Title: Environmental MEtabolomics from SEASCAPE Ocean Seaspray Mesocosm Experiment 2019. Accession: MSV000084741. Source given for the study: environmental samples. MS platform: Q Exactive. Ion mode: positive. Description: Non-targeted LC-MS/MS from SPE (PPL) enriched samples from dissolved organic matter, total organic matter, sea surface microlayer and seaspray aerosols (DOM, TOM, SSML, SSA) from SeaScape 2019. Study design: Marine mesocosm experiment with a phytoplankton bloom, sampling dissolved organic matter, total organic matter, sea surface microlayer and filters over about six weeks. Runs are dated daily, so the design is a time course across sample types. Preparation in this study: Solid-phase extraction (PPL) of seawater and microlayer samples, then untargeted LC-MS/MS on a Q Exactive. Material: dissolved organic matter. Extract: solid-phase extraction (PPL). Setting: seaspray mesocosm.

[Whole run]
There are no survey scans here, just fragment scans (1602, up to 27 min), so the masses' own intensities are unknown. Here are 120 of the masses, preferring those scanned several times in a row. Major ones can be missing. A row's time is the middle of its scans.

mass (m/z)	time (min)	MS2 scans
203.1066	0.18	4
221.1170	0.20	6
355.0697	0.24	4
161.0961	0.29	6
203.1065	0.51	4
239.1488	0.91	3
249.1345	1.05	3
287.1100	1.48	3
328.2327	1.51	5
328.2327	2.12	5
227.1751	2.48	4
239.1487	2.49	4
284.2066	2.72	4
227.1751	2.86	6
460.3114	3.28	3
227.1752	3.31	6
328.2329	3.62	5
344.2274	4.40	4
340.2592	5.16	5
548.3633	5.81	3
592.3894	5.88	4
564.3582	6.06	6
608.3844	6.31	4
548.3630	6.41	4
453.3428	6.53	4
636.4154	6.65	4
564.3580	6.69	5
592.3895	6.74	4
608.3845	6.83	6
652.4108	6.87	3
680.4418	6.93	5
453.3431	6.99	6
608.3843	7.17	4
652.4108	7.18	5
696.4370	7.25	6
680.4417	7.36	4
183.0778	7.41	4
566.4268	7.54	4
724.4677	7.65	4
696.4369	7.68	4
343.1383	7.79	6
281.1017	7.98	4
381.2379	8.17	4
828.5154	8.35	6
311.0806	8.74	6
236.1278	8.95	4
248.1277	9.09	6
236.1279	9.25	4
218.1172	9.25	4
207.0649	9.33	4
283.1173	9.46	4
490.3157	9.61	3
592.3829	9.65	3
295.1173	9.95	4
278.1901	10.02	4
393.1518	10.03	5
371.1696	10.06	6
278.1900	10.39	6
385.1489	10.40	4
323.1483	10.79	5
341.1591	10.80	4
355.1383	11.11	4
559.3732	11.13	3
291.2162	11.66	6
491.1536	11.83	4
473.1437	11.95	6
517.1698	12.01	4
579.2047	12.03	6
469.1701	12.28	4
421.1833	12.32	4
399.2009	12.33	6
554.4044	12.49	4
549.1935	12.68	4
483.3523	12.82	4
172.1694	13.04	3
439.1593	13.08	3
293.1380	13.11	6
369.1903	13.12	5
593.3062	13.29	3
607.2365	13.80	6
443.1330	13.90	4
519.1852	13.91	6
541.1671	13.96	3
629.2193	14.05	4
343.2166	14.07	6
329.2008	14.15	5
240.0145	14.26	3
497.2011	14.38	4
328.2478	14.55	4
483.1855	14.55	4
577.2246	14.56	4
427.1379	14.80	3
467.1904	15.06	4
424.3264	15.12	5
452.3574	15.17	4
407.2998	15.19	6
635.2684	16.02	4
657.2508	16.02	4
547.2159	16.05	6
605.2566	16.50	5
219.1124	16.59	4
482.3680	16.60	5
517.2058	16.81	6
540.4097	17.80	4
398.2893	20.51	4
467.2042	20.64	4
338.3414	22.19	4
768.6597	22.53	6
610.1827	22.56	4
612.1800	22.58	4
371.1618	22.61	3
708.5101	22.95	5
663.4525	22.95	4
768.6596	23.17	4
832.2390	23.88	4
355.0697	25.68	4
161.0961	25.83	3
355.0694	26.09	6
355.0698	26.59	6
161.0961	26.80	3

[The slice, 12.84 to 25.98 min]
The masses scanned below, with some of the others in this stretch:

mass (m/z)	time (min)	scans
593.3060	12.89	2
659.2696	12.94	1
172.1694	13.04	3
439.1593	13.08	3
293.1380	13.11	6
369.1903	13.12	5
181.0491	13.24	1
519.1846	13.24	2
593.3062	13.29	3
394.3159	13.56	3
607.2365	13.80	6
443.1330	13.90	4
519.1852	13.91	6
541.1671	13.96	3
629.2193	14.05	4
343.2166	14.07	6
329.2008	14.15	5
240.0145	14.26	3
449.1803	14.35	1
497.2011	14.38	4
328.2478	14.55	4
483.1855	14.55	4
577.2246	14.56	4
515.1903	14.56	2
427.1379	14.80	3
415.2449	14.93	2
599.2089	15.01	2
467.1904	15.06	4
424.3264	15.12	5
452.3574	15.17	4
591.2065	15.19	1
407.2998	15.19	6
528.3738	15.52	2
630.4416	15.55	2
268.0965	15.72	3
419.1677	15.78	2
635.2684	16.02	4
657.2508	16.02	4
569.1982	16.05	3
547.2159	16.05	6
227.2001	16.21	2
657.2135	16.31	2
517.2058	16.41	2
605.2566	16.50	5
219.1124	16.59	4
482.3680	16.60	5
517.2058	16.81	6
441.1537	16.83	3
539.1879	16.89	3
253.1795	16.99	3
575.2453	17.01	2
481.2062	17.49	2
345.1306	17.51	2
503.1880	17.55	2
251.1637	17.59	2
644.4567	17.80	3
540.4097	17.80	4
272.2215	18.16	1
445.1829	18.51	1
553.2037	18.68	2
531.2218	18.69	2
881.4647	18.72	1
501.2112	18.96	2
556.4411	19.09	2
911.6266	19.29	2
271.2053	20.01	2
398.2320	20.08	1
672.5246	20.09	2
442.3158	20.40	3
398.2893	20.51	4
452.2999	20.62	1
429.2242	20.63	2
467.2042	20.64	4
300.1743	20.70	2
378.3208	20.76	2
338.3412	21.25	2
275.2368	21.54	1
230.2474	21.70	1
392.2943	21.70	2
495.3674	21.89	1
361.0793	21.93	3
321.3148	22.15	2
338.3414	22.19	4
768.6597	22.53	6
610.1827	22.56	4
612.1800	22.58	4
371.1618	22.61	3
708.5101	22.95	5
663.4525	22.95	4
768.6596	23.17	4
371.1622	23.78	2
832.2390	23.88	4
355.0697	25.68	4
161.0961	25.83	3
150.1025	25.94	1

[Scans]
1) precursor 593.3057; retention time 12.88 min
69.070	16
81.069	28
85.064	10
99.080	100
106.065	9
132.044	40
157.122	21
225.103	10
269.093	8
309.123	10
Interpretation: Ion C30H45N2O10+, likely [M+H]+ of C30H44N2O10; structure open.
Fragment ions: m/z 69.070 C5H9+; m/z 81.069 C6H9+; m/z 85.064 C5H9O+; m/z 99.080 C6H11O+; m/z 106.065 C7H8N+; m/z 132.044 C8H6NO+; m/z 157.122 C9H17O2+; m/z 309.123 C18H17N2O3+

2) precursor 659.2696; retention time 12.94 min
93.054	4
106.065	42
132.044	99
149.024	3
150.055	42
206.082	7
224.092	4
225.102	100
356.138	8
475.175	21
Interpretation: Ion C35H39N4O9+, likely [M+H]+ of C35H38N4O9; structure open.
Possible structures for C35H38N4O9 [M+H]+ (probability): O=C(Nc1ccc(Cc2ccc(NC(=O)OCC(O)CO)cc2)cc1)Nc1ccc(Cc2ccc(NC(=O)OCC(O)CO)cc2)cc1 (in silico), p=20%; something else, p=80%
Fragment ions: m/z 106.065 C7H8N+; m/z 132.044 C8H6NO+; m/z 150.055 C8H8NO2+; m/z 225.102 C14H13N2O+; m/z 356.138 C22H18N3O2+; m/z 475.175 C28H27O7+ (C7H12N4O2 lost)

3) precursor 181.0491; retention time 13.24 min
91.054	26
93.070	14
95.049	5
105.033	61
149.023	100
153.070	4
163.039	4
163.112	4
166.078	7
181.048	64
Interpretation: Composition C9H9O4+; not identified further.
Fragment ions: m/z 91.054 C7H7+ (C2H2O4 lost); m/z 93.070 C7H9+ (C2O4 lost); m/z 95.049 C6H7O+ (C3H2O3 lost); m/z 105.033 C7H5O+ (C2H4O3 lost); m/z 149.023 C8H5O3+ (CH4O lost); m/z 163.039 C9H7O3+ (H2O lost); m/z 181.048 precursor

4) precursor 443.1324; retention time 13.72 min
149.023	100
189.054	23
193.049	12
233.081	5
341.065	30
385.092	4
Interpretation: Ion formula probably C23H23O9+.
Fragment ions: m/z 149.023 C8H5O3+; m/z 189.054 C11H9O3+; m/z 193.049 C10H9O4+; m/z 233.081 C13H13O4+; m/z 341.065 C18H13O7+ (C5H10O2 lost); m/z 385.092 C20H17O8+ (C3H6O lost)

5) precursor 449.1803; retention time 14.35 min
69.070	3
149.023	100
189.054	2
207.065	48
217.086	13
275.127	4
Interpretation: Ion formula probably C23H29O9+. Another ion of the same compound would help confirm this.
Fragment ions: m/z 149.023 C8H5O3+; m/z 207.065 C11H11O4+; m/z 217.086 C13H13O3+; m/z 275.127 C16H19O4+ (C7H10O5 lost)

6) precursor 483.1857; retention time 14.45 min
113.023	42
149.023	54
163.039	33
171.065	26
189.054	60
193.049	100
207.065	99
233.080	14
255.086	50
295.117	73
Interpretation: Ion formula probably C23H31O11+.
Fragment ions: m/z 113.023 C5H5O3+; m/z 149.023 C8H5O3+; m/z 163.039 C9H7O3+; m/z 171.065 C8H11O4+; m/z 189.054 C11H9O3+; m/z 193.049 C10H9O4+; m/z 207.065 C11H11O4+; m/z 233.080 C13H13O4+; m/z 255.086 C12H15O6+; m/z 295.117 C15H19O6+ (C8H12O5 lost)

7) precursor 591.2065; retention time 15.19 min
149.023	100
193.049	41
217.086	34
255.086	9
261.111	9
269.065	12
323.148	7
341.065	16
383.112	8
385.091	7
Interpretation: Composition C29H35O13+; not identified further.
Fragment ions: m/z 149.023 C8H5O3+; m/z 193.049 C10H9O4+; m/z 217.086 C13H13O3+; m/z 255.086 C12H15O6+; m/z 261.111 C15H17O4+; m/z 269.065 C12H13O7+; m/z 323.148 C17H23O6+; m/z 341.065 C18H13O7+; m/z 383.112 C21H19O7+; m/z 385.091 C20H17O8+

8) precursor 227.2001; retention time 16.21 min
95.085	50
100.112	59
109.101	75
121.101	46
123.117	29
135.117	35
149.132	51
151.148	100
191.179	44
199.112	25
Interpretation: Ion C14H27O2+, likely [M+H]+ of C14H26O2; structure open.
Fragment ions: m/z 95.085 C7H11+ (C7H16O2 lost); m/z 109.101 C8H13+ (C6H14O2 lost); m/z 121.101 C9H13+; m/z 123.117 C9H15+ (C5H12O2 lost); m/z 149.132 C11H17+; m/z 151.148 C11H19+ (C3H8O2 lost); m/z 191.179 C14H23+ (2 H2O lost)

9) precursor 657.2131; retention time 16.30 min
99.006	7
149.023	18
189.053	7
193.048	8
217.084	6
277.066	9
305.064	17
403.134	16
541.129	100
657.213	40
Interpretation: Ion C31H38NaO14+, likely [M+Na]+ of C31H38O14; structure open.
Fragment ions: m/z 149.023 C8H5O3+; m/z 189.053 C9H10NaO3+; m/z 217.084 C11H14NaO3+; m/z 541.129 C25H26NaO12+ (C6H12O2 lost); m/z 657.213 precursor

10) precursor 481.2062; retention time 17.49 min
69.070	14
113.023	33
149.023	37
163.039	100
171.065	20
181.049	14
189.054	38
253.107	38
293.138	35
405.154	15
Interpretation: Ion C24H33O10+, likely [M+H]+ of C24H32O10; structure open.
Fragment ions: m/z 69.070 C5H9+; m/z 113.023 C5H5O3+; m/z 149.023 C8H5O3+; m/z 163.039 C9H7O3+; m/z 171.065 C8H11O4+; m/z 181.049 C9H9O4+; m/z 189.054 C11H9O3+; m/z 253.107 C13H17O5+; m/z 293.138 C16H21O5+ (C8H12O5 lost); m/z 405.154 C21H25O8+ (C3H8O2 lost)

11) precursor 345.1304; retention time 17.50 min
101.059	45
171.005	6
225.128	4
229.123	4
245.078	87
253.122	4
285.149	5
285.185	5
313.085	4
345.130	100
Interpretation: Composition C17H22NaO6+; not identified further. Possibly formed in the source.
Fragment ions: m/z 101.059 C5H9O2+; m/z 225.128 C16H17O+; m/z 245.078 C12H14NaO4+ (C5H8O2 lost); m/z 253.122 C17H17O2+; m/z 345.130 precursor

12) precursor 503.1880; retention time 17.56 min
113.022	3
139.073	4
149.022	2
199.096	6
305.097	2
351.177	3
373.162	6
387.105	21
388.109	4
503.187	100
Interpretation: Elutes with scan 10, and together they fit one molecule, C24H32O10, as [M+H]+ there and [M+Na]+ here. So this ion is probably C24H32NaO10+.
Fragment ions: m/z 113.022 C5H5O3+; m/z 139.073 C6H12NaO2+; m/z 199.096 C10H15O4+; m/z 351.177 C17H28NaO6+ (C7H4O4 lost); m/z 373.162 C19H26NaO6+ (C5H6O4 lost); m/z 387.105 C18H20NaO8+ (C6H12O2 lost); m/z 503.187 precursor

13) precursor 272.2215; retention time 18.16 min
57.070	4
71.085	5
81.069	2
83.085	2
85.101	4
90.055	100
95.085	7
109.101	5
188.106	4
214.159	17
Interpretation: Ion C15H30NO3+, likely [M+H]+ of C15H29NO3; structure open.
Fragment ions: m/z 71.085 C5H11+; m/z 85.101 C6H13+ (C9H17NO3 lost); m/z 90.055 C3H8NO2+ (C12H22O lost); m/z 95.085 C7H11+ (C8H19NO3 lost); m/z 109.101 C8H13+ (C7H17NO3 lost)

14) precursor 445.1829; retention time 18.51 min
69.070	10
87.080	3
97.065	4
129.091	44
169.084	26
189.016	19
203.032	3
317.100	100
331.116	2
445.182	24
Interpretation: Ion C22H30NaO8+, likely [M+Na]+ of C22H30O8; structure open.
Fragment ions: m/z 69.070 C5H9+; m/z 129.091 C7H13O2+; m/z 169.084 C7H14NaO3+; m/z 189.016 C8H6NaO4+; m/z 317.100 C15H18NaO6+ (C7H12O2 lost); m/z 445.182 precursor

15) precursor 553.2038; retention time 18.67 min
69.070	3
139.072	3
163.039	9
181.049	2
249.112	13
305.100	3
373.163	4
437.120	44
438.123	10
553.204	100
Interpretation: Ion C28H34NaO10+, likely [M+Na]+ of C28H34O10; structure open.
Fragment ions: m/z 69.070 C5H9+; m/z 139.072 C6H12NaO2+; m/z 163.039 C9H7O3+; m/z 181.049 C9H9O4+; m/z 249.112 C14H17O4+; m/z 437.120 C22H22NaO8+ (C6H12O2 lost); m/z 553.204 precursor

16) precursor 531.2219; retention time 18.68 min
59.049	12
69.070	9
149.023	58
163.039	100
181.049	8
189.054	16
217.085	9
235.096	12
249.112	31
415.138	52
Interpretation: Appears at about the same time as scan 15, and the two masses fit one molecule, C28H34O10, as [M+Na]+ there and [M+H]+ here. So this ion is probably C28H35O10+.
Fragment ions: m/z 59.049 C3H7O+; m/z 69.070 C5H9+; m/z 149.023 C8H5O3+; m/z 163.039 C9H7O3+; m/z 181.049 C9H9O4+; m/z 189.054 C11H9O3+; m/z 217.085 C13H13O3+; m/z 235.096 C13H15O4+; m/z 249.112 C14H17O4+; m/z 415.138 C22H23O8+ (C6H12O2 lost)

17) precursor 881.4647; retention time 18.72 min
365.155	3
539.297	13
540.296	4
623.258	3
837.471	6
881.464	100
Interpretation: Ion C47H70NaO14+, likely [M+Na]+ of C47H70O14; structure open.
Fragment ions: m/z 365.155 C17H26NaO7+; m/z 539.297 C30H44NaO7+; m/z 881.464 precursor

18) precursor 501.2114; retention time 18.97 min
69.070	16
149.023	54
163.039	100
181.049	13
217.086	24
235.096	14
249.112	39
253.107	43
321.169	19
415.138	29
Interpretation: Ion formula probably C27H33O9+.
Fragment ions: m/z 69.070 C5H9+; m/z 149.023 C8H5O3+; m/z 163.039 C9H7O3+; m/z 181.049 C9H9O4+; m/z 217.086 C13H13O3+; m/z 235.096 C13H15O4+; m/z 249.112 C14H17O4+; m/z 253.107 C13H17O5+; m/z 321.169 C18H25O5+ (C9H8O4 lost); m/z 415.138 C22H23O8+ (C5H10O lost)

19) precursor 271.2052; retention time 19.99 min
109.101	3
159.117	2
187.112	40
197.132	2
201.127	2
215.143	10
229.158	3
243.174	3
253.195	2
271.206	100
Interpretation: Composition C19H27O+; not identified further.
Fragment ions: m/z 109.101 C8H13+ (C11H14O lost); m/z 187.112 C13H15O+ (C6H12 lost); m/z 201.127 C14H17O+ (C5H10 lost); m/z 215.143 C15H19O+ (C4H8 lost); m/z 229.158 C16H21O+ (C3H6 lost); m/z 243.174 C17H23O+ (C2H4 lost); m/z 253.195 C19H25+ (H2O lost); m/z 271.206 precursor

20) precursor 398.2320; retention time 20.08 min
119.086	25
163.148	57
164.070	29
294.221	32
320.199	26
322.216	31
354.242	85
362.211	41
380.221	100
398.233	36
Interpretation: Composition C24H32NO4+; not identified further.
Fragment ions: m/z 119.086 C9H11+; m/z 163.148 C12H19+; m/z 164.070 C9H10NO2+; m/z 294.221 C21H28N+ (C3H4O4 lost); m/z 322.216 C22H28NO+ (C2H4O3 lost); m/z 354.242 C23H32NO2+ (CO2 lost); m/z 362.211 C24H28NO2+ (2 H2O lost); m/z 380.221 C24H30NO3+ (H2O lost); m/z 398.233 precursor

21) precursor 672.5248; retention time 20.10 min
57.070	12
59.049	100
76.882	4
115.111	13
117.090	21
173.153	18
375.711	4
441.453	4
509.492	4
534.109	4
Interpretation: Ion C34H74NO11+, likely [M+NH4]+ of C34H70O11; structure open.
Possible structures for C34H70O11 [M+NH4]+ (probability): CCCCOC(C)COC(C)COC(C)COC(C)COC(C)COC(C)COC(C)COC(C)COC(C)COC(C)CO, p=20%; CCCCOCC(C)OCC(C)OCC(C)OCC(C)OCC(C)OCC(C)OCC(C)OCC(C)OCC(C)OCC(C)O (in silico), p=18%; something else, p=62%
Fragment ions: m/z 57.070 C4H9+; m/z 59.049 C3H7O+; m/z 115.111 C7H15O+; m/z 117.090 C6H13O2+; m/z 173.153 C10H21O2+; m/z 509.492 C33H65O3+

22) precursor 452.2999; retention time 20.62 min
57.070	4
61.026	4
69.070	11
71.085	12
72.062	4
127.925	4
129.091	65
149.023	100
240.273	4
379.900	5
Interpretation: Ion C25H42NO6+, likely [M+NH4]+ of C25H38O6; structure open.
Fragment ions: m/z 57.070 C4H9+; m/z 69.070 C5H9+; m/z 71.085 C5H11+; m/z 129.091 C7H13O2+; m/z 149.023 C8H5O3+

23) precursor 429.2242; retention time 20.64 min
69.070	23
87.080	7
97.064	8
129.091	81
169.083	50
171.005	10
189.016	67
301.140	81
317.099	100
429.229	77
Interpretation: Ion C23H34NaO6+, likely [M+Na]+ of C23H34O6; structure open.
Fragment ions: m/z 69.070 C5H9+; m/z 87.080 C5H11O+; m/z 97.064 C6H9O+; m/z 129.091 C7H13O2+; m/z 169.083 C7H14NaO3+; m/z 189.016 C8H6NaO4+; m/z 301.140 C16H22NaO4+ (C7H12O2 lost); m/z 317.099 C15H18NaO6+ (C8H16 lost); m/z 429.229 precursor

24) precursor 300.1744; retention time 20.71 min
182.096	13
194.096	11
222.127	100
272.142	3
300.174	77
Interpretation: Composition C22H22N+; not identified further.
Fragment ions: m/z 182.096 C13H12N+ (C9H10 lost); m/z 194.096 C14H12N+ (C8H10 lost); m/z 222.127 C16H16N+ (C6H6 lost); m/z 300.174 precursor

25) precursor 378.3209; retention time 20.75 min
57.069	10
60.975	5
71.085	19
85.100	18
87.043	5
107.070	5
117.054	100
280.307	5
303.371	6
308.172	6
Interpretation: Ion C20H44NO5+, likely [M+NH4]+ of C20H40O5; structure open.
Fragment ions: m/z 57.069 C4H9+; m/z 71.085 C5H11+; m/z 85.100 C6H13+; m/z 87.043 C4H7O2+; m/z 107.070 C4H11O3+; m/z 117.054 C5H9O3+

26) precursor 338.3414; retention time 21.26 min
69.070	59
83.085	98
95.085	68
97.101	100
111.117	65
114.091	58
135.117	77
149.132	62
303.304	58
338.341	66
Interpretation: Lipid FA 22:1 amide (C22H43NO, [M+H]+), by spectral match.
Fragment ions: m/z 69.070 C5H9+; m/z 83.085 C6H11+; m/z 95.085 C7H11+; m/z 97.101 C7H13+; m/z 111.117 C8H15+; m/z 114.091 C6H12NO+; m/z 135.117 C10H15+; m/z 149.132 C11H17+; m/z 303.304 C22H39+ (H2O + NH3 lost); m/z 338.341 precursor

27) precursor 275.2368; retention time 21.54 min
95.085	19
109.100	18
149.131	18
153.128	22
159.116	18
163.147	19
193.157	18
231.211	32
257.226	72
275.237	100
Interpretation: Composition C19H31O+; not identified further.
Fragment ions: m/z 95.085 C7H11+ (C12H20O lost); m/z 109.100 C8H13+ (C11H18O lost); m/z 153.128 C10H17O+ (C9H14 lost); m/z 159.116 C12H15+ (C7H16O lost); m/z 193.157 C13H21O+ (C6H10 lost); m/z 231.211 C17H27+ (C2H4O lost); m/z 257.226 C19H29+ (H2O lost); m/z 275.237 precursor

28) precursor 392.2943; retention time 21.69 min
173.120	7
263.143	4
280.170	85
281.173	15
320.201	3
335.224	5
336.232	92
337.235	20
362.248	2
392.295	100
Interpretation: Ion C27H38NO+, likely [M+H]+ of C27H37NO; structure open.
Fragment ions: m/z 280.170 C19H22NO+ (C8H16 lost); m/z 336.232 C23H30NO+ (C4H8 lost); m/z 392.295 precursor

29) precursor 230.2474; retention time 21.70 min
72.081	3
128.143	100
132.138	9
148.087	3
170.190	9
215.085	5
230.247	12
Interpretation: Composition C14H32NO+; not identified further.
Fragment ions: m/z 128.143 C8H18N+ (C6H14O lost); m/z 132.138 C7H18NO+ (C7H14 lost); m/z 170.190 C11H24N+ (C3H8O lost); m/z 230.247 precursor

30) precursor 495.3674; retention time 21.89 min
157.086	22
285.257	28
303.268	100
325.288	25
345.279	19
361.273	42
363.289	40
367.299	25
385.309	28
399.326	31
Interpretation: Ion C29H51O6+, likely [M+H]+ of C29H50O6; structure open.
Fragment ions: m/z 157.086 C8H13O3+; m/z 285.257 C21H33+; m/z 303.268 C21H35O+ (C8H16O5 lost); m/z 345.279 C23H37O2+ (C6H14O4 lost); m/z 361.273 C23H37O3+ (C6H14O3 lost); m/z 363.289 C23H39O3+ (C6H12O3 lost); m/z 367.299 C26H39O+; m/z 385.309 C26H41O2+; m/z 399.326 C27H43O2+

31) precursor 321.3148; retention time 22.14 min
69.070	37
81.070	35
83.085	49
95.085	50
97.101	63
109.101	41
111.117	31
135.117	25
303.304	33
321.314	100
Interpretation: Composition C22H41O+; not identified further. Likely class: Fatty Acyls.
Fragment ions: m/z 69.070 C5H9+; m/z 81.070 C6H9+; m/z 83.085 C6H11+; m/z 95.085 C7H11+; m/z 97.101 C7H13+; m/z 109.101 C8H13+; m/z 111.117 C8H15+; m/z 135.117 C10H15+ (C12H26O lost); m/z 303.304 C22H39+ (H2O lost); m/z 321.314 precursor

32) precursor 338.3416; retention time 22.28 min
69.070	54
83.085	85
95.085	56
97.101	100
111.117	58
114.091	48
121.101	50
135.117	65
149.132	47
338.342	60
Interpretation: FA 22:1 amide, C22H43NO, [M+H]+ (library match).
Fragment ions: m/z 69.070 C5H9+; m/z 83.085 C6H11+; m/z 95.085 C7H11+; m/z 97.101 C7H13+; m/z 111.117 C8H15+; m/z 114.091 C6H12NO+; m/z 121.101 C9H13+; m/z 135.117 C10H15+; m/z 149.132 C11H17+; m/z 338.342 precursor

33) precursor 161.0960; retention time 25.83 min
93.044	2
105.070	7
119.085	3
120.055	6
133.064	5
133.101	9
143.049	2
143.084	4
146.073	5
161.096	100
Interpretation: Composition C11H13O+; not identified further.
Fragment ions: m/z 105.070 C8H9+ (C3H4O lost); m/z 119.085 C9H11+ (C2H2O lost); m/z 133.064 C9H9O+ (C2H4 lost); m/z 133.101 C10H13+ (CO lost); m/z 143.084 C11H11+ (H2O lost); m/z 146.073 C10H10O+•; m/z 161.096 precursor

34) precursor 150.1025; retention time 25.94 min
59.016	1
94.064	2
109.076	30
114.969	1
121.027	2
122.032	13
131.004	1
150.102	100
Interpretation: Composition C8H12N3+; not identified further.
Fragment ions: m/z 94.064 C6H8N+ (C2H4N2 lost); m/z 109.076 C6H9N2+ (C2H3N lost); m/z 150.102 precursor

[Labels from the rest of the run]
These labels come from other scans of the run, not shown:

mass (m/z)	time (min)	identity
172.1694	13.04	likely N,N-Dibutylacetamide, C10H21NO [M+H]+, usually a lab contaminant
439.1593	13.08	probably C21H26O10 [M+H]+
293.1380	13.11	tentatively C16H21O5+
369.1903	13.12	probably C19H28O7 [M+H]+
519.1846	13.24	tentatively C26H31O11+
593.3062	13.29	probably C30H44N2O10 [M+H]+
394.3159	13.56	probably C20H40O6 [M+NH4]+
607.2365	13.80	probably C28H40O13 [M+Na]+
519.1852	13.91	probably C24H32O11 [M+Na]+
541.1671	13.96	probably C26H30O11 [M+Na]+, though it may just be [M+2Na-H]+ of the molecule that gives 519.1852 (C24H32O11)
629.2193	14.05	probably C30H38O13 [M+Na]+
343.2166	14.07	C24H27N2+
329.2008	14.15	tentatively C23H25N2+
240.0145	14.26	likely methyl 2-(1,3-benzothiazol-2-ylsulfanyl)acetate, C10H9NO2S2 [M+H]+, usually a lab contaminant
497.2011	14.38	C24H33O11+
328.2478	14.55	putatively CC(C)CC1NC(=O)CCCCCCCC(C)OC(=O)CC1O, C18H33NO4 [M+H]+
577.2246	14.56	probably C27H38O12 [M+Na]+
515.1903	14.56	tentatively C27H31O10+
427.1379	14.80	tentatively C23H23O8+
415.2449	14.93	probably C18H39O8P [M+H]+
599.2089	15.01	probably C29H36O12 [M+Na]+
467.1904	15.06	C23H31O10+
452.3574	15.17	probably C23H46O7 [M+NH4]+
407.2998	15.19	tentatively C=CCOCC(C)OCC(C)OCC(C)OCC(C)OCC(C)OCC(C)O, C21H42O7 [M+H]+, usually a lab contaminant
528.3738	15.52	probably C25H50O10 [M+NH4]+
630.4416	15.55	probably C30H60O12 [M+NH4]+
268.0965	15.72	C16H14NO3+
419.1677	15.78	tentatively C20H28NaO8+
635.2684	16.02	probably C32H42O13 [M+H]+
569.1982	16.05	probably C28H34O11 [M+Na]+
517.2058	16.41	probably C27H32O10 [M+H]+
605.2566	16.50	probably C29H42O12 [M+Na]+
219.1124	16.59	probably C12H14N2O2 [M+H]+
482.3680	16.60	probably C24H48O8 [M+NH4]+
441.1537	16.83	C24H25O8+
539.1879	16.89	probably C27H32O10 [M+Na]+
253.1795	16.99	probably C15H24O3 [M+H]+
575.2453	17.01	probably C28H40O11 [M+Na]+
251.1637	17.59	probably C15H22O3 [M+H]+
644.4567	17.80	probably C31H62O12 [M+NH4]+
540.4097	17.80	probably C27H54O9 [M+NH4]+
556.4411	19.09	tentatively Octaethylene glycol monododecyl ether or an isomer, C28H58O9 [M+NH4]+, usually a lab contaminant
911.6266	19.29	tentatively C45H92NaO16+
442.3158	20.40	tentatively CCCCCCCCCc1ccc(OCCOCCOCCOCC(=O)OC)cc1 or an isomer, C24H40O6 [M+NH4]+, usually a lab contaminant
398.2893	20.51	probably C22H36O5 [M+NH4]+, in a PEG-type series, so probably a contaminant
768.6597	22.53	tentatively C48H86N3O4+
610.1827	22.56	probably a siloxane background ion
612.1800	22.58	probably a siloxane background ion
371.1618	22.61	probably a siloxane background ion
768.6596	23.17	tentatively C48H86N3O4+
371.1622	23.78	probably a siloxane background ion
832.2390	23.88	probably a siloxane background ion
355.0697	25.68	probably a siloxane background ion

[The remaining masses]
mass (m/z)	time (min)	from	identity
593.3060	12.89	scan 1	probably C30H44N2O10 [M+H]+
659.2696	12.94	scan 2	probably C35H38N4O9 [M+H]+
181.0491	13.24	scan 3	C9H9O4+
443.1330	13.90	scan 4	tentatively C23H23O9+
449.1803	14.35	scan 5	tentatively C23H29O9+
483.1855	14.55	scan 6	tentatively C23H31O11+
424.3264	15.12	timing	probably [M+NH4]+ of the molecule that gives 407.2998 (tentatively C=CCOCC(C)OCC(C)OCC(C)OCC(C)OCC(C)OCC(C)O), usually a lab contaminant
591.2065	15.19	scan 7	C29H35O13+
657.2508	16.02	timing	probably [M+Na]+ of the molecule that gives 635.2684 (C32H42O13)
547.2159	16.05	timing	probably [M+H]+ of the molecule that gives 569.1982 (C28H34O11)
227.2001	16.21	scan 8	probably C14H26O2 [M+H]+
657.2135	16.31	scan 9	probably C31H38O14 [M+Na]+
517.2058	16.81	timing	probably [M+H]+ of the molecule that gives 539.1879 (C27H32O10)
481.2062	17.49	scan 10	probably C24H32O10 [M+H]+
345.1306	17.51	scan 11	C17H22NaO6+
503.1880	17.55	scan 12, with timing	probably [M+Na]+ of the molecule that gives 481.2062 (C24H32O10)
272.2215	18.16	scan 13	probably C15H29NO3 [M+H]+
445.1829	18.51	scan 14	probably C22H30O8 [M+Na]+
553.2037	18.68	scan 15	probably C28H34O10 [M+Na]+
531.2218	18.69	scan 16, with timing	probably [M+H]+ of the molecule that gives 553.2037 (C28H34O10)
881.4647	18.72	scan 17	probably C47H70O14 [M+Na]+
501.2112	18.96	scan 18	tentatively C27H33O9+
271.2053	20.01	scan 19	C19H27O+
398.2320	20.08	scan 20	C24H32NO4+
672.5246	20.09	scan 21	probably C34H70O11 [M+NH4]+
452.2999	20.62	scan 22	probably C25H38O6 [M+NH4]+
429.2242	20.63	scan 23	probably C23H34O6 [M+Na]+
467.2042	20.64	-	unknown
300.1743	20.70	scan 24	C22H22N+
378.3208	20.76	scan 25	probably C20H40O5 [M+NH4]+
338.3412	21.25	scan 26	putatively FA 22:1 amide, C22H43NO [M+H]+, usually a lab contaminant
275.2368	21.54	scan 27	C19H31O+
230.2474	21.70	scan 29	C14H32NO+
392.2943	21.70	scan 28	probably C27H37NO [M+H]+
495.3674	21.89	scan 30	probably C29H50O6 [M+H]+
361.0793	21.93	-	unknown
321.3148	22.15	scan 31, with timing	probably [M+H-NH3]+ of the molecule that gives 338.3414 (putatively FA 22:1 amide), usually a lab contaminant
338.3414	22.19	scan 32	putatively FA 22:1 amide, C22H43NO [M+H]+, usually a lab contaminant
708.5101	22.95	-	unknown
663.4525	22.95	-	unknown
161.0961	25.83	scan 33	C11H13O+
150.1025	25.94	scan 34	C8H12N3+

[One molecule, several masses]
- At 15.19 min, 2 masses probably come from one molecule, tentatively C=CCOCC(C)OCC(C)OCC(C)OCC(C)OCC(C)OCC(C)O (C21H42O7), usually a lab contaminant: 407.2998 [M+H]+ and 424.3264 [M+NH4]+.
- At 16.02 min, 2 masses probably come from one molecule, C32H42O13: 635.2684 [M+H]+ and 657.2508 [M+Na]+.
- At 16.05 min, 2 masses probably come from one molecule, C28H34O11: 569.1982 [M+Na]+ and 547.2159 [M+H]+.
- At 16.89 min, 2 masses probably come from one molecule, C27H32O10: 539.1879 [M+Na]+ and 517.2058 [M+H]+.
- At 17.49 min, 2 masses probably come from one molecule, C24H32O10: 481.2062 [M+H]+ and 503.1880 [M+Na]+.
- At 18.68 min, 2 masses probably come from one molecule, C28H34O10: 553.2037 [M+Na]+ and 531.2218 [M+H]+.
- At 22.19 min, 2 masses probably come from one molecule, putatively FA 22:1 amide (C22H43NO), usually a lab contaminant: 338.3414 [M+H]+ and 321.3148 [M+H-NH3]+.